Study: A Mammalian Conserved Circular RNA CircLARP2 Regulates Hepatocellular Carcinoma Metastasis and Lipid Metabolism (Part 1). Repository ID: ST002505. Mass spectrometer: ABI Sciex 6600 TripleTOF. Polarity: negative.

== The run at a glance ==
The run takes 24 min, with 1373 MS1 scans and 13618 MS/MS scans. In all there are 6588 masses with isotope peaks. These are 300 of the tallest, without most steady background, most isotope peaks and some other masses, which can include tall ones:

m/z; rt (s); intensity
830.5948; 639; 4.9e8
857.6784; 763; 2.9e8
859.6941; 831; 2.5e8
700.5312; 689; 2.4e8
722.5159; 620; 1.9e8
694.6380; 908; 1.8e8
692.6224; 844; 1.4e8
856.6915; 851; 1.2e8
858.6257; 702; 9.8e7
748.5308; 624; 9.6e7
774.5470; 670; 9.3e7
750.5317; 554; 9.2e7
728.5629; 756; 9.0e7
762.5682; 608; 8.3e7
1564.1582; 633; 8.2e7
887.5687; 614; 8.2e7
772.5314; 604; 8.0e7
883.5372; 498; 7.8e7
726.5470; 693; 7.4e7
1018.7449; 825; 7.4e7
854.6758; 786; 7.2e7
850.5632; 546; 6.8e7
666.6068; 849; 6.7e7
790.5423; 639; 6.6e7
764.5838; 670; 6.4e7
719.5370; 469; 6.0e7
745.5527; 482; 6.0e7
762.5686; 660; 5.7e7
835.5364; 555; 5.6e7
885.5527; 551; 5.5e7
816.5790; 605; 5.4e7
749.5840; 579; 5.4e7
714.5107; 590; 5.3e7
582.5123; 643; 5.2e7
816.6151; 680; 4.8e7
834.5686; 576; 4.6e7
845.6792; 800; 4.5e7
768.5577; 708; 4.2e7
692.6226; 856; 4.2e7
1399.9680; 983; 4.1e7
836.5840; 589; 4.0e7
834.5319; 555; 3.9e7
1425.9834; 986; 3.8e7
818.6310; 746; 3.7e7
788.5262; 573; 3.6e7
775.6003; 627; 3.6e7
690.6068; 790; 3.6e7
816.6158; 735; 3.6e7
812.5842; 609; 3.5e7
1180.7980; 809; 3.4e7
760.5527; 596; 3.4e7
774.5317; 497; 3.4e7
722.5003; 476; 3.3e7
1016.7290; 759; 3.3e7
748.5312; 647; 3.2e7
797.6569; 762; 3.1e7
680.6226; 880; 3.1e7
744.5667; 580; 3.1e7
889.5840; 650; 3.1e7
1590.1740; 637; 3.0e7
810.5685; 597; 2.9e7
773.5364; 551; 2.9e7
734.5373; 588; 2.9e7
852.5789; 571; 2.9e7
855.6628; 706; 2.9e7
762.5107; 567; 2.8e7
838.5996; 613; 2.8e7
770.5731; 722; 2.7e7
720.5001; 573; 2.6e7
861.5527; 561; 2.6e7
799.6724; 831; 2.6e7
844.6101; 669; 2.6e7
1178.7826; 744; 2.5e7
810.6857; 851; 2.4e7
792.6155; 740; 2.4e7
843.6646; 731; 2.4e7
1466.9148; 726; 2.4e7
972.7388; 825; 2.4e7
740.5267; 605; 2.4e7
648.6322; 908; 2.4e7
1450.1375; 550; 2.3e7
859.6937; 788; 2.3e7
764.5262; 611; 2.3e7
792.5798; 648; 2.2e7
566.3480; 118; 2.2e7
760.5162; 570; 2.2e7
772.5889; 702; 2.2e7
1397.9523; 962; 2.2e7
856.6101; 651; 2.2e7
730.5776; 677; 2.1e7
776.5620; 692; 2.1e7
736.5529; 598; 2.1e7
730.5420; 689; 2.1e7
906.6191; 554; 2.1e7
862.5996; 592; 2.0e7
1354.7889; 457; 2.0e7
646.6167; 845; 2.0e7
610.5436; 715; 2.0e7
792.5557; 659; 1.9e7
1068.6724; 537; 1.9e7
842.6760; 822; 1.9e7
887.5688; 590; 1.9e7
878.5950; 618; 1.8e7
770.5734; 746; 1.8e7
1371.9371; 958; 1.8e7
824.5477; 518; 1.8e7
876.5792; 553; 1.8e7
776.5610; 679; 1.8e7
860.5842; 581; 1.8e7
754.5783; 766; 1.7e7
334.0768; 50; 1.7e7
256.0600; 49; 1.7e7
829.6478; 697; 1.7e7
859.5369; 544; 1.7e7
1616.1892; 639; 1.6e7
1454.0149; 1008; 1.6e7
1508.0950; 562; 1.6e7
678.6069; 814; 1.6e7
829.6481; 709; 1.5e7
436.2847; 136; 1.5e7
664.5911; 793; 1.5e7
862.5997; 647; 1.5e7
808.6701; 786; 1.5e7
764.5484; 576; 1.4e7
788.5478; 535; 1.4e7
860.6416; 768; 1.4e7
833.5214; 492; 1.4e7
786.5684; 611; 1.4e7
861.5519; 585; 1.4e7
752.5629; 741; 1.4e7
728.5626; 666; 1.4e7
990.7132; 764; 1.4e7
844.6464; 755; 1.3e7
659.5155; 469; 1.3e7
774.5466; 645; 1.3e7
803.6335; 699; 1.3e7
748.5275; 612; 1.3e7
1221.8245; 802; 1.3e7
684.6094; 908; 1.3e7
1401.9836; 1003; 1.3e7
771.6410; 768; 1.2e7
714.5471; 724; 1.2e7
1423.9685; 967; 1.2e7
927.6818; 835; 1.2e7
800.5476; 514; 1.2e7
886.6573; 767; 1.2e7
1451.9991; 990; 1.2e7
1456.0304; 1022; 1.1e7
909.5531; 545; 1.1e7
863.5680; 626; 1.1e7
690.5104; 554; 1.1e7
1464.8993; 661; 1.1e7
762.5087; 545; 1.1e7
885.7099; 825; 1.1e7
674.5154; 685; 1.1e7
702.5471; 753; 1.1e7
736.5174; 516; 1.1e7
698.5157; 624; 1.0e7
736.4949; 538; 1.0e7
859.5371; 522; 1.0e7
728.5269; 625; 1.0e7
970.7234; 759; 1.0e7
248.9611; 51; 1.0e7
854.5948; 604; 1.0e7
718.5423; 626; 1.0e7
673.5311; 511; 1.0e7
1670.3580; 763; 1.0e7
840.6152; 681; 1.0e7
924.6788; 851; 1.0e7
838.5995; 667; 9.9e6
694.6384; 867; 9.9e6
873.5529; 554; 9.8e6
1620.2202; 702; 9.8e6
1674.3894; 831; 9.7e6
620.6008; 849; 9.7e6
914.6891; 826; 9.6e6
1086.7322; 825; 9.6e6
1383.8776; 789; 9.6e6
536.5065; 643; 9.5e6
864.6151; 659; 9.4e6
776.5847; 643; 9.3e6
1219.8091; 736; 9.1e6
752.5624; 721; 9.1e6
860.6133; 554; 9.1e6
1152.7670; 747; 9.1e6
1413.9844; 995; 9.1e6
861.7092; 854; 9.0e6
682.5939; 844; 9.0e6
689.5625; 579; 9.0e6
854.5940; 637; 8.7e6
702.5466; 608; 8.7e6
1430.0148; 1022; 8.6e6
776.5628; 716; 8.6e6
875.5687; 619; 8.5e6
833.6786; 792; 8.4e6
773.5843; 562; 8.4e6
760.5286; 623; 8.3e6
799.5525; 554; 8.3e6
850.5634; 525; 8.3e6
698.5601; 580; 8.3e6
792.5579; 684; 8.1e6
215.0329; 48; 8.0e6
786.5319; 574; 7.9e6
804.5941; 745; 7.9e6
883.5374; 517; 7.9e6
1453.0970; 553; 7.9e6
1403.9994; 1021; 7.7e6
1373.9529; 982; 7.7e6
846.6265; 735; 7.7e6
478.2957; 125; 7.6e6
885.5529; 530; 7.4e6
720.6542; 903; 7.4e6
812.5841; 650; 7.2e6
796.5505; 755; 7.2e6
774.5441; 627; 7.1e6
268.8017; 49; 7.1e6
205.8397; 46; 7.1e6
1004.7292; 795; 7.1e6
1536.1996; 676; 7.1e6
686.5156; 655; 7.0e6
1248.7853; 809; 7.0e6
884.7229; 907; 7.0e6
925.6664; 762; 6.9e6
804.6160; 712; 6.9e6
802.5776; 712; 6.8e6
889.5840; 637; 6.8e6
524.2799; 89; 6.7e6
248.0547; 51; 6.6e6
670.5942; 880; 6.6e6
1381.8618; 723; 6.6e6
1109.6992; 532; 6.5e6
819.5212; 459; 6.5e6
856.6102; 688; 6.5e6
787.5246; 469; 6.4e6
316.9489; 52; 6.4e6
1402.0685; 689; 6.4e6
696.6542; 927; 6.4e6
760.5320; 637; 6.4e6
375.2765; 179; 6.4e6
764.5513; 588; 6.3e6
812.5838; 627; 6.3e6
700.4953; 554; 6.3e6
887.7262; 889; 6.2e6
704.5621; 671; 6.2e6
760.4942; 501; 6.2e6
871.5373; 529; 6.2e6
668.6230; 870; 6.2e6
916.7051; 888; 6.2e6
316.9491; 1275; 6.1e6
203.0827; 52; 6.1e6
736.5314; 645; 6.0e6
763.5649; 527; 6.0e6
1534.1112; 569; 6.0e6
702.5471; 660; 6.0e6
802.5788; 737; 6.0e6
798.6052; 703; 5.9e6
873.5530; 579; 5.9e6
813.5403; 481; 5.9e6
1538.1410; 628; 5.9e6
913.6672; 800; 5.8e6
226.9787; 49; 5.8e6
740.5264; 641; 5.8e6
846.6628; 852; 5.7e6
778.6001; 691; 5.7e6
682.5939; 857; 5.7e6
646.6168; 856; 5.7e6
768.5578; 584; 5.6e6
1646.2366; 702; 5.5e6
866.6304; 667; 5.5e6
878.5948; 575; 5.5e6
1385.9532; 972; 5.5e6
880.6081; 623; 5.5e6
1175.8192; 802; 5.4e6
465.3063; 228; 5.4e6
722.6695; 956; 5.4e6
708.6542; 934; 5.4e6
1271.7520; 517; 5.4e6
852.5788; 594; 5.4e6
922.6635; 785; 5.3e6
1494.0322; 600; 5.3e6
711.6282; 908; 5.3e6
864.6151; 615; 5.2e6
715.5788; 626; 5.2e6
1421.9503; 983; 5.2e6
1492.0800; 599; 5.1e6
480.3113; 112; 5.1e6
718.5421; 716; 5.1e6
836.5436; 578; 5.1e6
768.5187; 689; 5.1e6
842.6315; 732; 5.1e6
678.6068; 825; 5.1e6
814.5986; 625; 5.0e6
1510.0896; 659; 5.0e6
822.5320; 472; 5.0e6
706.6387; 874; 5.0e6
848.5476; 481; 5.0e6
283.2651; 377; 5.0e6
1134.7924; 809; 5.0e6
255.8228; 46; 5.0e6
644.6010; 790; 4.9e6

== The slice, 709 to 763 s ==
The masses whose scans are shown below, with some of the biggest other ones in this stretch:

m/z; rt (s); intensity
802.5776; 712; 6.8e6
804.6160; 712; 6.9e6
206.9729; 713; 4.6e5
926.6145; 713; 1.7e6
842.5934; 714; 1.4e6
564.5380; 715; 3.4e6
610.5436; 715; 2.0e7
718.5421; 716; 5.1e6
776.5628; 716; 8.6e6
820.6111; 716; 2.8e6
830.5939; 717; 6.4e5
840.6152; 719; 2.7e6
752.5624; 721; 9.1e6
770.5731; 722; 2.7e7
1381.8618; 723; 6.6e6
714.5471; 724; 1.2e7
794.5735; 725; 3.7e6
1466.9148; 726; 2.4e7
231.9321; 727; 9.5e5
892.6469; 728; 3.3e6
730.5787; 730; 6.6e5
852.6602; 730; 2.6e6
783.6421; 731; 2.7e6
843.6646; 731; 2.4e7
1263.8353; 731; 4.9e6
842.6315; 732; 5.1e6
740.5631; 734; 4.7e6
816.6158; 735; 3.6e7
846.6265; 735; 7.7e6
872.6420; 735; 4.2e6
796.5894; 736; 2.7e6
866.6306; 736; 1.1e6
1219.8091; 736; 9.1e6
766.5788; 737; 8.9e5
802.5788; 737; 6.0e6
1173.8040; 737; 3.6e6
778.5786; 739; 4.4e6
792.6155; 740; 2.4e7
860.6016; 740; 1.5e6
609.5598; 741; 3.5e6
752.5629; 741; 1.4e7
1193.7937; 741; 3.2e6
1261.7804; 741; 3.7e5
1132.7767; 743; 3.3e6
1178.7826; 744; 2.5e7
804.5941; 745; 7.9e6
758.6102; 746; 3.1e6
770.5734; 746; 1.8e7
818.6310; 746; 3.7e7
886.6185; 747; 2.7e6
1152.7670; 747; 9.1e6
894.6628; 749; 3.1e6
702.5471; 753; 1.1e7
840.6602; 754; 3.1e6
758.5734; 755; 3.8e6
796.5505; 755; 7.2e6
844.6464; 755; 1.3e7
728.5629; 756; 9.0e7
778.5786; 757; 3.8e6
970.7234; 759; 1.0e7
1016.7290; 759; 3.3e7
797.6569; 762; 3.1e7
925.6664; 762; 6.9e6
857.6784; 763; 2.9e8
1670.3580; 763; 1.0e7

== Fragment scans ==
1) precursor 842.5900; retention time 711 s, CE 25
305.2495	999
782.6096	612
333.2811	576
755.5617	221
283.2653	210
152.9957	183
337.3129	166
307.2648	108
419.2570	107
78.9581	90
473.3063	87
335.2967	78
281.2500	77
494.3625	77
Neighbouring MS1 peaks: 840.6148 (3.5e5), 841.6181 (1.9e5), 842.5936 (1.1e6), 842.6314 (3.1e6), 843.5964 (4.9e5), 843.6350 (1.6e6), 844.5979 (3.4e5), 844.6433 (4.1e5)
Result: Ion formula probably C44H86NNaO10P-. This ion alone may not settle the call. The spectrum may be mixed.
Peak formulas, by exact mass:
  494.3625 C25H53NO6P-
  473.3063 C25H46O6P-
  337.3129 C22H41O2-
  335.2967 C22H39O2-
  333.2811 C22H37O2-
  307.2648 C20H35O2-
  305.2495 C20H33O2-
  283.2653 C18H35O2-
  281.2500 C18H33O2-

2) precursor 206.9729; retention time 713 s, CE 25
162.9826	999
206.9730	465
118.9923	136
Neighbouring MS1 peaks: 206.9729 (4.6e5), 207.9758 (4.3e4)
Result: Reads as inorganic or metal-containing ion. A better scan would help confirm this.

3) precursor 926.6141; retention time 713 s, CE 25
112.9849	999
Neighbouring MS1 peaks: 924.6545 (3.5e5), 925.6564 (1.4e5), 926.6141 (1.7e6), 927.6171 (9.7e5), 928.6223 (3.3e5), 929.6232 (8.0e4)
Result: Ion formula probably C48H90NNaO12P-. This ion alone may not settle the call.

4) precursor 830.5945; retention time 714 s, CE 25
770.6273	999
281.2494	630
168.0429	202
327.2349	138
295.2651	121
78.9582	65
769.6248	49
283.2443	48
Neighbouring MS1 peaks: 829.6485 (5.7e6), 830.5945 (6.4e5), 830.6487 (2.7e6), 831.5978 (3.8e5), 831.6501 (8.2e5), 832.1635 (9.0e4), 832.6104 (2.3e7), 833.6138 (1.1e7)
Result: Ion formula probably C45H85NO10P-. A better scan would help confirm this. The spectrum may be mixed.
Peak formulas, by exact mass:
  327.2349 C22H31O2-
  295.2651 C19H35O2-
  283.2443 C21H31-
  281.2494 C18H33O2-
  168.0429 C4H11NO4P-

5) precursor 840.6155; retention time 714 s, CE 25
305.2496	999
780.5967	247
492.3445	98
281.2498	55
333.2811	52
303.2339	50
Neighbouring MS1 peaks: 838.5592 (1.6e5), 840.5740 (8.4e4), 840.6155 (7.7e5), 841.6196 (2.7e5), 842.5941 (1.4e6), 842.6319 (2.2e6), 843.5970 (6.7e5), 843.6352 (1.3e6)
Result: A weak lead: PC O-38:4, C46H86NO7P, [M+HCOO]-.
Peak formulas, by exact mass:
  333.2811 C22H37O2-
  305.2496 C20H33O2-
  303.2339 C20H31O2-
  281.2498 C18H33O2-

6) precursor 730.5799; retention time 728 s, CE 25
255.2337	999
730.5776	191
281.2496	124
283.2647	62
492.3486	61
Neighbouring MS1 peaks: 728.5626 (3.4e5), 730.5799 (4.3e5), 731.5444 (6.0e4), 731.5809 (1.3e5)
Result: Likely formula C41H82NO7P ([M-H]-, ion C41H81NO7P-). Class: Glycerophospholipids.
Peak formulas, by exact mass:
  730.5776 precursor
  492.3486 C25H51NO6P-
  283.2647 C18H35O2-
  281.2496 C18H33O2-
  255.2337 C16H31O2-

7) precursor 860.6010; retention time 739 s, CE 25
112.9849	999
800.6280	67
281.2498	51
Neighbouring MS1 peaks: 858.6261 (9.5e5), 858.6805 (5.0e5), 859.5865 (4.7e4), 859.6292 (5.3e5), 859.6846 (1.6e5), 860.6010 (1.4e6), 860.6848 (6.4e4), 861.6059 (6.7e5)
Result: Composition C44H88NNaO11P-; not identified further. This ion alone may not settle the call.

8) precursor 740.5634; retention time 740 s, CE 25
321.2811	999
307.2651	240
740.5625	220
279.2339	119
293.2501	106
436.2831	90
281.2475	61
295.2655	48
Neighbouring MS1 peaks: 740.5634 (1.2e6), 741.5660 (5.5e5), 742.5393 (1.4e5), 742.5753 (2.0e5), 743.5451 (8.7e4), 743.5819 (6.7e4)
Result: Ion formula probably C42H79NO7P-.
Peak formulas, by exact mass:
  740.5625 precursor
  321.2811 C21H37O2-
  307.2651 C20H35O2-
  295.2655 C19H35O2-
  293.2501 C19H33O2-
  279.2339 C18H31O2-

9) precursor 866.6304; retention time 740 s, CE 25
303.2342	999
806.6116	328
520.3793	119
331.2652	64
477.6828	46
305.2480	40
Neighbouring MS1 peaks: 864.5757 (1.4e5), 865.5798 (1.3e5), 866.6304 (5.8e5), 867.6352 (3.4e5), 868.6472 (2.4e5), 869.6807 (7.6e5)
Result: A weak lead: PC O-40:5, C48H88NO7P, [M+HCOO]-.
Peak formulas, by exact mass:
  806.6116 C47H85NO7P- (loss of C2H4O2)
  520.3793 C27H55NO6P-
  331.2652 C22H35O2-
  303.2342 C20H31O2-

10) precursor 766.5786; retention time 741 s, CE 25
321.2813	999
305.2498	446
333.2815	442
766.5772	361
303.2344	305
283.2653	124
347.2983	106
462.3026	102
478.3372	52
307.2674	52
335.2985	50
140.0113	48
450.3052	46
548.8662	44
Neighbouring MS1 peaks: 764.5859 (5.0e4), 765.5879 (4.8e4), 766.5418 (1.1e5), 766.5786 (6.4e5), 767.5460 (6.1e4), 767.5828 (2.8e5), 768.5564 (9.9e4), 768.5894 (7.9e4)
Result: Ion formula probably C44H81NO7P-.
Peak formulas, by exact mass:
  766.5772 precursor
  333.2815 C22H37O2-
  321.2813 C21H37O2-
  305.2498 C20H33O2-
  303.2344 C20H31O2-
  283.2653 C18H35O2-
  140.0113 C2H7NO4P-

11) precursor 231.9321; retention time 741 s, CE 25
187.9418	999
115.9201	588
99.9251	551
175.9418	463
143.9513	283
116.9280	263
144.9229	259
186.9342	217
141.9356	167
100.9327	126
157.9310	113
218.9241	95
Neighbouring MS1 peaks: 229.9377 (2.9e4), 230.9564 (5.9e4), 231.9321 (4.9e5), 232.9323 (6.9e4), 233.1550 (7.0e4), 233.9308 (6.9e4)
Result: Reads as inorganic or metal-containing ion.

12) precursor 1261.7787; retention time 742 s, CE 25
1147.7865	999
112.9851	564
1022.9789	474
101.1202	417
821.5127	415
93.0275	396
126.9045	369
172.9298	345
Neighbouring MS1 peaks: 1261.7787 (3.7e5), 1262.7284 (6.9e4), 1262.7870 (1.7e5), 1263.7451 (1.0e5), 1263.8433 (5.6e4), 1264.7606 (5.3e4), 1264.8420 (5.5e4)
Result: Ion formula probably C62H112F3N2O20-. This ion alone may not settle the call.
Peak formulas, by exact mass:
  112.9851 C2F3O2-
  93.0275 C2H3F2N2-

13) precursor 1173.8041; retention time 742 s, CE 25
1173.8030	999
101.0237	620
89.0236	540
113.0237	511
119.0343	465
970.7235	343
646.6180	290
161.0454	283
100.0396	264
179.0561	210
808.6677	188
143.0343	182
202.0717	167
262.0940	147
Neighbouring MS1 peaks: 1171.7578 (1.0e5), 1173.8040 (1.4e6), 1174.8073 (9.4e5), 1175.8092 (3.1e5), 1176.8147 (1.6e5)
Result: Composition C62H113N2O18-; not identified further.

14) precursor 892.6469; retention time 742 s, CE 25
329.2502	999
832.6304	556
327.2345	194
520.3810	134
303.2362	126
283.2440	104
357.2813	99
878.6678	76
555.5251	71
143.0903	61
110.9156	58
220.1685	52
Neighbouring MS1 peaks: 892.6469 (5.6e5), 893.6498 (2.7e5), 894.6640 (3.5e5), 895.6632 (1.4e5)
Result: A weak lead: PC O-42:6, C50H90NO7P, [M+HCOO]-.
Peak formulas, by exact mass:
  357.2813 C24H37O2-
  329.2502 C22H33O2-
  327.2345 C22H31O2-
  283.2440 C21H31-

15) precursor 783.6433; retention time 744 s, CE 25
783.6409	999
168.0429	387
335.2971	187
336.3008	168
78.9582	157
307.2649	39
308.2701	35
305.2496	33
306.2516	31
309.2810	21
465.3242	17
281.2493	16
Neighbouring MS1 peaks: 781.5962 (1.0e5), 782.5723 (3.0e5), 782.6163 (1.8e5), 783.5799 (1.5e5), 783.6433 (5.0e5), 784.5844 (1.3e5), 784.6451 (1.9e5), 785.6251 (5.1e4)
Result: Likely the lipid SM 40:2;O2 (C45H89N2O6P, [M-H]-). A better scan would help confirm this.
Peak formulas, by exact mass:
  783.6409 precursor
  335.2971 C22H39O2-
  309.2810 C20H37O2-
  307.2649 C20H35O2-
  305.2496 C20H33O2-
  281.2493 C18H33O2-
  168.0429 C4H11NO4P-

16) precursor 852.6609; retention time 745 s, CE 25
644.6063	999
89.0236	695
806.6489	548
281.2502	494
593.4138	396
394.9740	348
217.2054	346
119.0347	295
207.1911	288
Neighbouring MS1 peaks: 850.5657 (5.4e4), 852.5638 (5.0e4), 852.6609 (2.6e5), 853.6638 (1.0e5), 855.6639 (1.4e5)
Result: Ion formula probably C49H90NO10-.

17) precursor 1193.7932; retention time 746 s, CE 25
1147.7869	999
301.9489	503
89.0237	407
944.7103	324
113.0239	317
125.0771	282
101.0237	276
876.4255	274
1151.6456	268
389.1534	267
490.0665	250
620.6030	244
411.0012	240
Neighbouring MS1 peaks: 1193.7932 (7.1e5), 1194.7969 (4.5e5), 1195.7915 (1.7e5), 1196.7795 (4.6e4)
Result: Composition C61H113N2O20-; not identified further. A better scan would help confirm this.
Peak formulas, by exact mass:
  1147.7869 C60H111N2O18- (loss of CH2O2)
  113.0239 C5H5O3-
  101.0237 C4H5O3-

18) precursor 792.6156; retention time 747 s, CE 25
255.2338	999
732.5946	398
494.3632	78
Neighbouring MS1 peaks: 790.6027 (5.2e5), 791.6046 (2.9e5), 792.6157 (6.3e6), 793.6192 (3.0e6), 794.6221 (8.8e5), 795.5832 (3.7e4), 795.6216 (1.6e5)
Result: A weak lead: PC O-34:0, C42H86NO7P, [M+HCOO]-.
Peak formulas, by exact mass:
  732.5946 C41H83NO7P- (loss of C2H4O2)
  494.3632 C25H53NO6P-
  255.2338 C16H31O2-

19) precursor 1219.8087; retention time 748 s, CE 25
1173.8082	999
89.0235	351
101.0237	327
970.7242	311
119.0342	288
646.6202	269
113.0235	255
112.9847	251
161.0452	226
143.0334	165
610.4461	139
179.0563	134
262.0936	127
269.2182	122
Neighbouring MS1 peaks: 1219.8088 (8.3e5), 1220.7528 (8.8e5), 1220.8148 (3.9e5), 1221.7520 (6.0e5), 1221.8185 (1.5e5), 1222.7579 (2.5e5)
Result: Ion formula probably C63H115N2O20-. This ion alone may not settle the call.

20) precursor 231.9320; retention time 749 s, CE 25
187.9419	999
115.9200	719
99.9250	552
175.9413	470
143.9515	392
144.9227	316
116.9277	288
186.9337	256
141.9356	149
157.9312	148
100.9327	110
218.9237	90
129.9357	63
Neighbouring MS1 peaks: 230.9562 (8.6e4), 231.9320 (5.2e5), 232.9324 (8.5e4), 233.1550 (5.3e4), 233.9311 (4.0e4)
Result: Reads as inorganic or metal-containing ion.

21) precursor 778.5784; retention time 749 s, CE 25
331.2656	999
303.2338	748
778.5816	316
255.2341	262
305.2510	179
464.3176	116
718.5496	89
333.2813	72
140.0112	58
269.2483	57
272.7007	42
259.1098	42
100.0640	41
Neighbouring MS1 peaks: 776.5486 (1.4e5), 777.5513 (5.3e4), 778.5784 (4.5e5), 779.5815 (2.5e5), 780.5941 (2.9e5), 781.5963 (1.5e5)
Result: Likely formula C45H82NO7P ([M-H]-, ion C45H81NO7P-). A better scan would help confirm this.
Peak formulas, by exact mass:
  778.5816 precursor
  333.2813 C22H37O2-
  331.2656 C22H35O2-
  303.2338 C20H31O2-
  255.2341 C16H31O2-

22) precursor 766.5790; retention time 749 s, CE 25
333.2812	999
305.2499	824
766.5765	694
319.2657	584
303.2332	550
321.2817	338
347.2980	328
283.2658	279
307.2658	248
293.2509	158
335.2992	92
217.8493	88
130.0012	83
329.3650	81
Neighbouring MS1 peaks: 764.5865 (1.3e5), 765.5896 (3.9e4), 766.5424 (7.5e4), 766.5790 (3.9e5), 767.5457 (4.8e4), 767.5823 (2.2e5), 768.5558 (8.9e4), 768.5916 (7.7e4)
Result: Likely formula C44H82NO7P ([M-H]-, ion C44H81NO7P-). Class: Glycerophospholipids.
Peak formulas, by exact mass:
  766.5765 precursor
  333.2812 C22H37O2-
  321.2817 C21H37O2-
  319.2657 C21H35O2-
  307.2658 C20H35O2-
  305.2499 C20H33O2-
  303.2332 C20H31O2-
  283.2658 C18H35O2-

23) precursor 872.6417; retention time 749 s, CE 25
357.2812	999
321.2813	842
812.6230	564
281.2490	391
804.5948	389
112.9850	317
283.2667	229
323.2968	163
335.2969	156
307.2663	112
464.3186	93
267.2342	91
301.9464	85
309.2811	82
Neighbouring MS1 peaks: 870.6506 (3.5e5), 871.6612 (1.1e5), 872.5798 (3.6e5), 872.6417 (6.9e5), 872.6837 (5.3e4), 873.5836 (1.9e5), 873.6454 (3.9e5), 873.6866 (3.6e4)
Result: [M+HCOO]- of PC 39:2, C47H90NO8P (rule-based lipid annotation).
Peak formulas, by exact mass:
  804.5948 C47H83NO7P-
  464.3186 C30H42NO3-
  357.2812 C24H37O2-
  335.2969 C22H39O2-
  323.2968 C21H39O2-
  321.2813 C21H37O2-
  309.2811 C20H37O2-
  281.2490 C18H33O2-
  267.2342 C17H31O2-

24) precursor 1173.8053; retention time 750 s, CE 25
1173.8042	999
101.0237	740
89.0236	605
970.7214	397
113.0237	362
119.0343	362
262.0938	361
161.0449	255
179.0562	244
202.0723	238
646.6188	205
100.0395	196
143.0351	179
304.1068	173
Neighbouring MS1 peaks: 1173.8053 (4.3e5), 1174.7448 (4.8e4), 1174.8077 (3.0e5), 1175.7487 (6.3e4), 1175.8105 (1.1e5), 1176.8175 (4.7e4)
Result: Likely formula C62H114N2O18 ([M-H]-, ion C62H113N2O18-).
Peak formulas, by exact mass:
  1173.8042 precursor
  970.7214 C54H100NO13-
  304.1068 C15H16N2O5-•
  262.0938 C10H16NO7-
  202.0723 C8H12NO5-
  179.0562 C6H11O6-
  143.0351 C6H7O4-
  101.0237 C4H5O3-
Candidates for C62H114N2O18 [M-H]-, with the chance of each:
  GA2 d18:1/24:1, CCCCCCCCC=CCCCCCCCCCCCCCC(=O)NC(COC1OC(CO)C(OC2OC(CO)C(OC3OC(CO)C(O)C(O)C3NC(C)=O)C(O)C2O)C(O)C1O)C(O)C=CCCCCCCCCCCCCC: 0.10
  something else: 0.90

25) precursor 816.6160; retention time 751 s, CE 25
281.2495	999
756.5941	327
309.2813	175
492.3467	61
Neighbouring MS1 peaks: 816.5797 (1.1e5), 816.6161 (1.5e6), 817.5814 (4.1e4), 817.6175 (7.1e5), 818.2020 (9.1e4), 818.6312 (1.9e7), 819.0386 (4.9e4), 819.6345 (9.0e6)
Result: A weak lead: PC O-36:2, C44H86NO7P, [M+HCOO]-.
Peak formulas, by exact mass:
  756.5941 C43H83NO7P- (loss of C2H4O2)
  492.3467 C25H51NO6P-
  309.2813 C20H37O2-
  281.2495 C18H33O2-

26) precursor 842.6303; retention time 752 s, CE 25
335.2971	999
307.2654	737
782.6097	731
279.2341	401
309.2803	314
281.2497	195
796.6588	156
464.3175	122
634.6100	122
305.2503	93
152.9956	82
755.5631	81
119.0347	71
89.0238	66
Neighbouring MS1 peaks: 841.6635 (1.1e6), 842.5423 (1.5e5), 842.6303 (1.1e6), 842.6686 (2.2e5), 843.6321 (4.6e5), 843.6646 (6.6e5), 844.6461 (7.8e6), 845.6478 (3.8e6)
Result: A weak lead: PC O-38:3, C46H88NO7P, [M+HCOO]-.
Peak formulas, by exact mass:
  782.6097 C45H85NO7P- (loss of C2H4O2)
  755.5631 C43H80O8P- (loss of C4H9NO)
  335.2971 C22H39O2-
  309.2803 C20H37O2-
  307.2654 C20H35O2-
  305.2503 C20H33O2-
  281.2497 C18H33O2-
  279.2341 C18H31O2-
  152.9956 C3H6O5P-
  119.0347 C4H7O4-
  89.0238 C3H5O3-

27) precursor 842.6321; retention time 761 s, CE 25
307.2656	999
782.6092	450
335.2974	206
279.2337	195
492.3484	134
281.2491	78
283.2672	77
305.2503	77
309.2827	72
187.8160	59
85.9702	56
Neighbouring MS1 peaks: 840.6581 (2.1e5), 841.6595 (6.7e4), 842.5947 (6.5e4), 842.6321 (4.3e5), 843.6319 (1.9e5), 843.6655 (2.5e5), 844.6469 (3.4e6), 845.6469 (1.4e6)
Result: Likely formula C46H88NO7P ([M+HCOO]-, ion C47H89NO9P-).
Peak formulas, by exact mass:
  782.6092 C45H85NO7P- (loss of C2H4O2)
  492.3484 C25H51NO6P-
  335.2974 C22H39O2-
  307.2656 C20H35O2-
  305.2503 C20H33O2-
  281.2491 C18H33O2-
  279.2337 C18H31O2-

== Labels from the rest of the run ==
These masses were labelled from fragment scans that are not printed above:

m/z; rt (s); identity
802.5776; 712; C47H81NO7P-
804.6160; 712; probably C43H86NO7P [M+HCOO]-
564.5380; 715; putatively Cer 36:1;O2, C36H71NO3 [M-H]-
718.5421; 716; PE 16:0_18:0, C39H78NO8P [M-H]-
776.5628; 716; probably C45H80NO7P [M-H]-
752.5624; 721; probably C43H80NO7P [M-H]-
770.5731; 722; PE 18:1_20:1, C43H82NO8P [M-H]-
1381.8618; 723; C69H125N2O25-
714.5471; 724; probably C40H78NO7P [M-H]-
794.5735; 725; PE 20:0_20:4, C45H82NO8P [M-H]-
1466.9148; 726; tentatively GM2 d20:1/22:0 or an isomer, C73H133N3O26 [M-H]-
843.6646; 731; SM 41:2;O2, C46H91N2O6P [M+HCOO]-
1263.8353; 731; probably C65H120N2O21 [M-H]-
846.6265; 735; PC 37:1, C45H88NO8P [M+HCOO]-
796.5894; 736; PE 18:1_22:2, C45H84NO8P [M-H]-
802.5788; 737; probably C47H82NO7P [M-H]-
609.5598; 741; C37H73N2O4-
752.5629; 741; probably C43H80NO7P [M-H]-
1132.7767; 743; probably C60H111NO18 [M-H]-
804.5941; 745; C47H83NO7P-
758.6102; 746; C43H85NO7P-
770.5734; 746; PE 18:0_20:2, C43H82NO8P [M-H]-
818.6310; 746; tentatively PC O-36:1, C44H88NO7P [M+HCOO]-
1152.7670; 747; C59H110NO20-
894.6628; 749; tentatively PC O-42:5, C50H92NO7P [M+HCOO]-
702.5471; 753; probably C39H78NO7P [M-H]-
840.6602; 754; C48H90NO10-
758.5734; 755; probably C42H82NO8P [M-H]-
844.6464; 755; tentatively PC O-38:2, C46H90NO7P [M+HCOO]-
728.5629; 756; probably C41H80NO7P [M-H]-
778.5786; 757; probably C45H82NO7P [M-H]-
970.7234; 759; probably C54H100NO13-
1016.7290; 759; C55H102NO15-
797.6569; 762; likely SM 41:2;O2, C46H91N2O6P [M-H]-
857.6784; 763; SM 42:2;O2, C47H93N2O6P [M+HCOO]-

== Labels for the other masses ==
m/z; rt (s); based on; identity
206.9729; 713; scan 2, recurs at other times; probably an inorganic or metal-containing ion (perhaps background, or a peak's tail)
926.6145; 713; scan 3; tentatively C48H90NNaO12P-
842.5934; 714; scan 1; tentatively C44H86NNaO10P- (the spectrum may be mixed)
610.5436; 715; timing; probably [M+HCOO]- of the molecule that gives 564.5380 (putatively Cer 36:1;O2)
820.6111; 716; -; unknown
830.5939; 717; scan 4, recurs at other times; tentatively C45H85NO10P- (the spectrum may be mixed) (perhaps background, or a peak's tail)
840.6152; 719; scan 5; tentatively PC O-38:4, C46H86NO7P [M+HCOO]-
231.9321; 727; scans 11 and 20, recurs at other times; probably an inorganic or metal-containing ion (perhaps background, or a peak's tail)
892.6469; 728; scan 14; tentatively PC O-42:6, C50H90NO7P [M+HCOO]-
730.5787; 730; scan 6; probably C41H82NO7P [M-H]-
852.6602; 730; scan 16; tentatively C49H90NO10-
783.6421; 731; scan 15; likely SM 40:2;O2, C45H89N2O6P [M-H]-
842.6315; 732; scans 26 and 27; tentatively PC O-38:3, C46H88NO7P [M+HCOO]-
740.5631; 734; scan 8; tentatively C42H79NO7P-
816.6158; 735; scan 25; tentatively PC O-36:2, C44H86NO7P [M+HCOO]-
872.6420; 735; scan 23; PC 39:2, C47H90NO8P [M+HCOO]-
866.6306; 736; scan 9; tentatively PC O-40:5, C48H88NO7P [M+HCOO]-
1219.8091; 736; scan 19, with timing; probably [M+HCOO]- of the molecule that gives 1173.8040 (C62H114N2O18)
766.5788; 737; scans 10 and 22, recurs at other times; probably C44H82NO7P [M-H]- (perhaps background, or a peak's tail)
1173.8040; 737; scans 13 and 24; probably C62H114N2O18 [M-H]-
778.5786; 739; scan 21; probably C45H82NO7P [M-H]-
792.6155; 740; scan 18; tentatively PC O-34:0, C42H86NO7P [M+HCOO]-
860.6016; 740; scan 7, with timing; probably [M+HCOO+HCOONa]- of the molecule that gives 792.6155 (tentatively PC O-34:0)
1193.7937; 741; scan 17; probably C61H113N2O20-
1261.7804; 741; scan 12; tentatively C62H112F3N2O20-
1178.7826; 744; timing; probably [M+HCOO]- of the molecule that gives 1132.7767 (C60H111NO18)
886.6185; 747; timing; probably [M+HCOO+HCOONa]- of the molecule that gives 818.6310 (tentatively PC O-36:1)
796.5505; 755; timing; probably [M-H+HCOONa]- of the molecule that gives 728.5629 (C41H80NO7P)
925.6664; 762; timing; probably [M+HCOO+HCOONa]- of the molecule that gives 857.6784 (SM 42:2;O2)
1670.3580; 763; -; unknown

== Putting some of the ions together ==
- At 715 s, 2 masses probably come from one molecule, putatively Cer 36:1;O2 (C36H71NO3): 564.5380 [M-H]- and 610.5436 [M+HCOO]-.
- At 737 s, 2 masses probably come from one molecule, C62H114N2O18: 1173.8040 [M-H]- and 1219.8091 [M+HCOO]-.
- At 740 s, 2 masses probably come from one molecule, tentatively PC O-34:0 (C42H86NO7P): 792.6155 [M+HCOO]- and 860.6016 [M+HCOO+HCOONa]-.
- At 743 s, 2 masses probably come from one molecule, C60H111NO18: 1132.7767 [M-H]- and 1178.7826 [M+HCOO]-.
- At 746 s, 2 masses probably come from one molecule, tentatively PC O-36:1 (C44H88NO7P): 818.6310 [M+HCOO]- and 886.6185 [M+HCOO+HCOONa]-.
- At 756 s, 2 masses probably come from one molecule, C41H80NO7P: 728.5629 [M-H]- and 796.5505 [M-H+HCOONa]-.
- At 763 s, 2 masses probably come from one molecule, SM 42:2;O2 (C47H93N2O6P): 857.6784 [M+HCOO]- and 925.6664 [M+HCOO+HCOONa]-.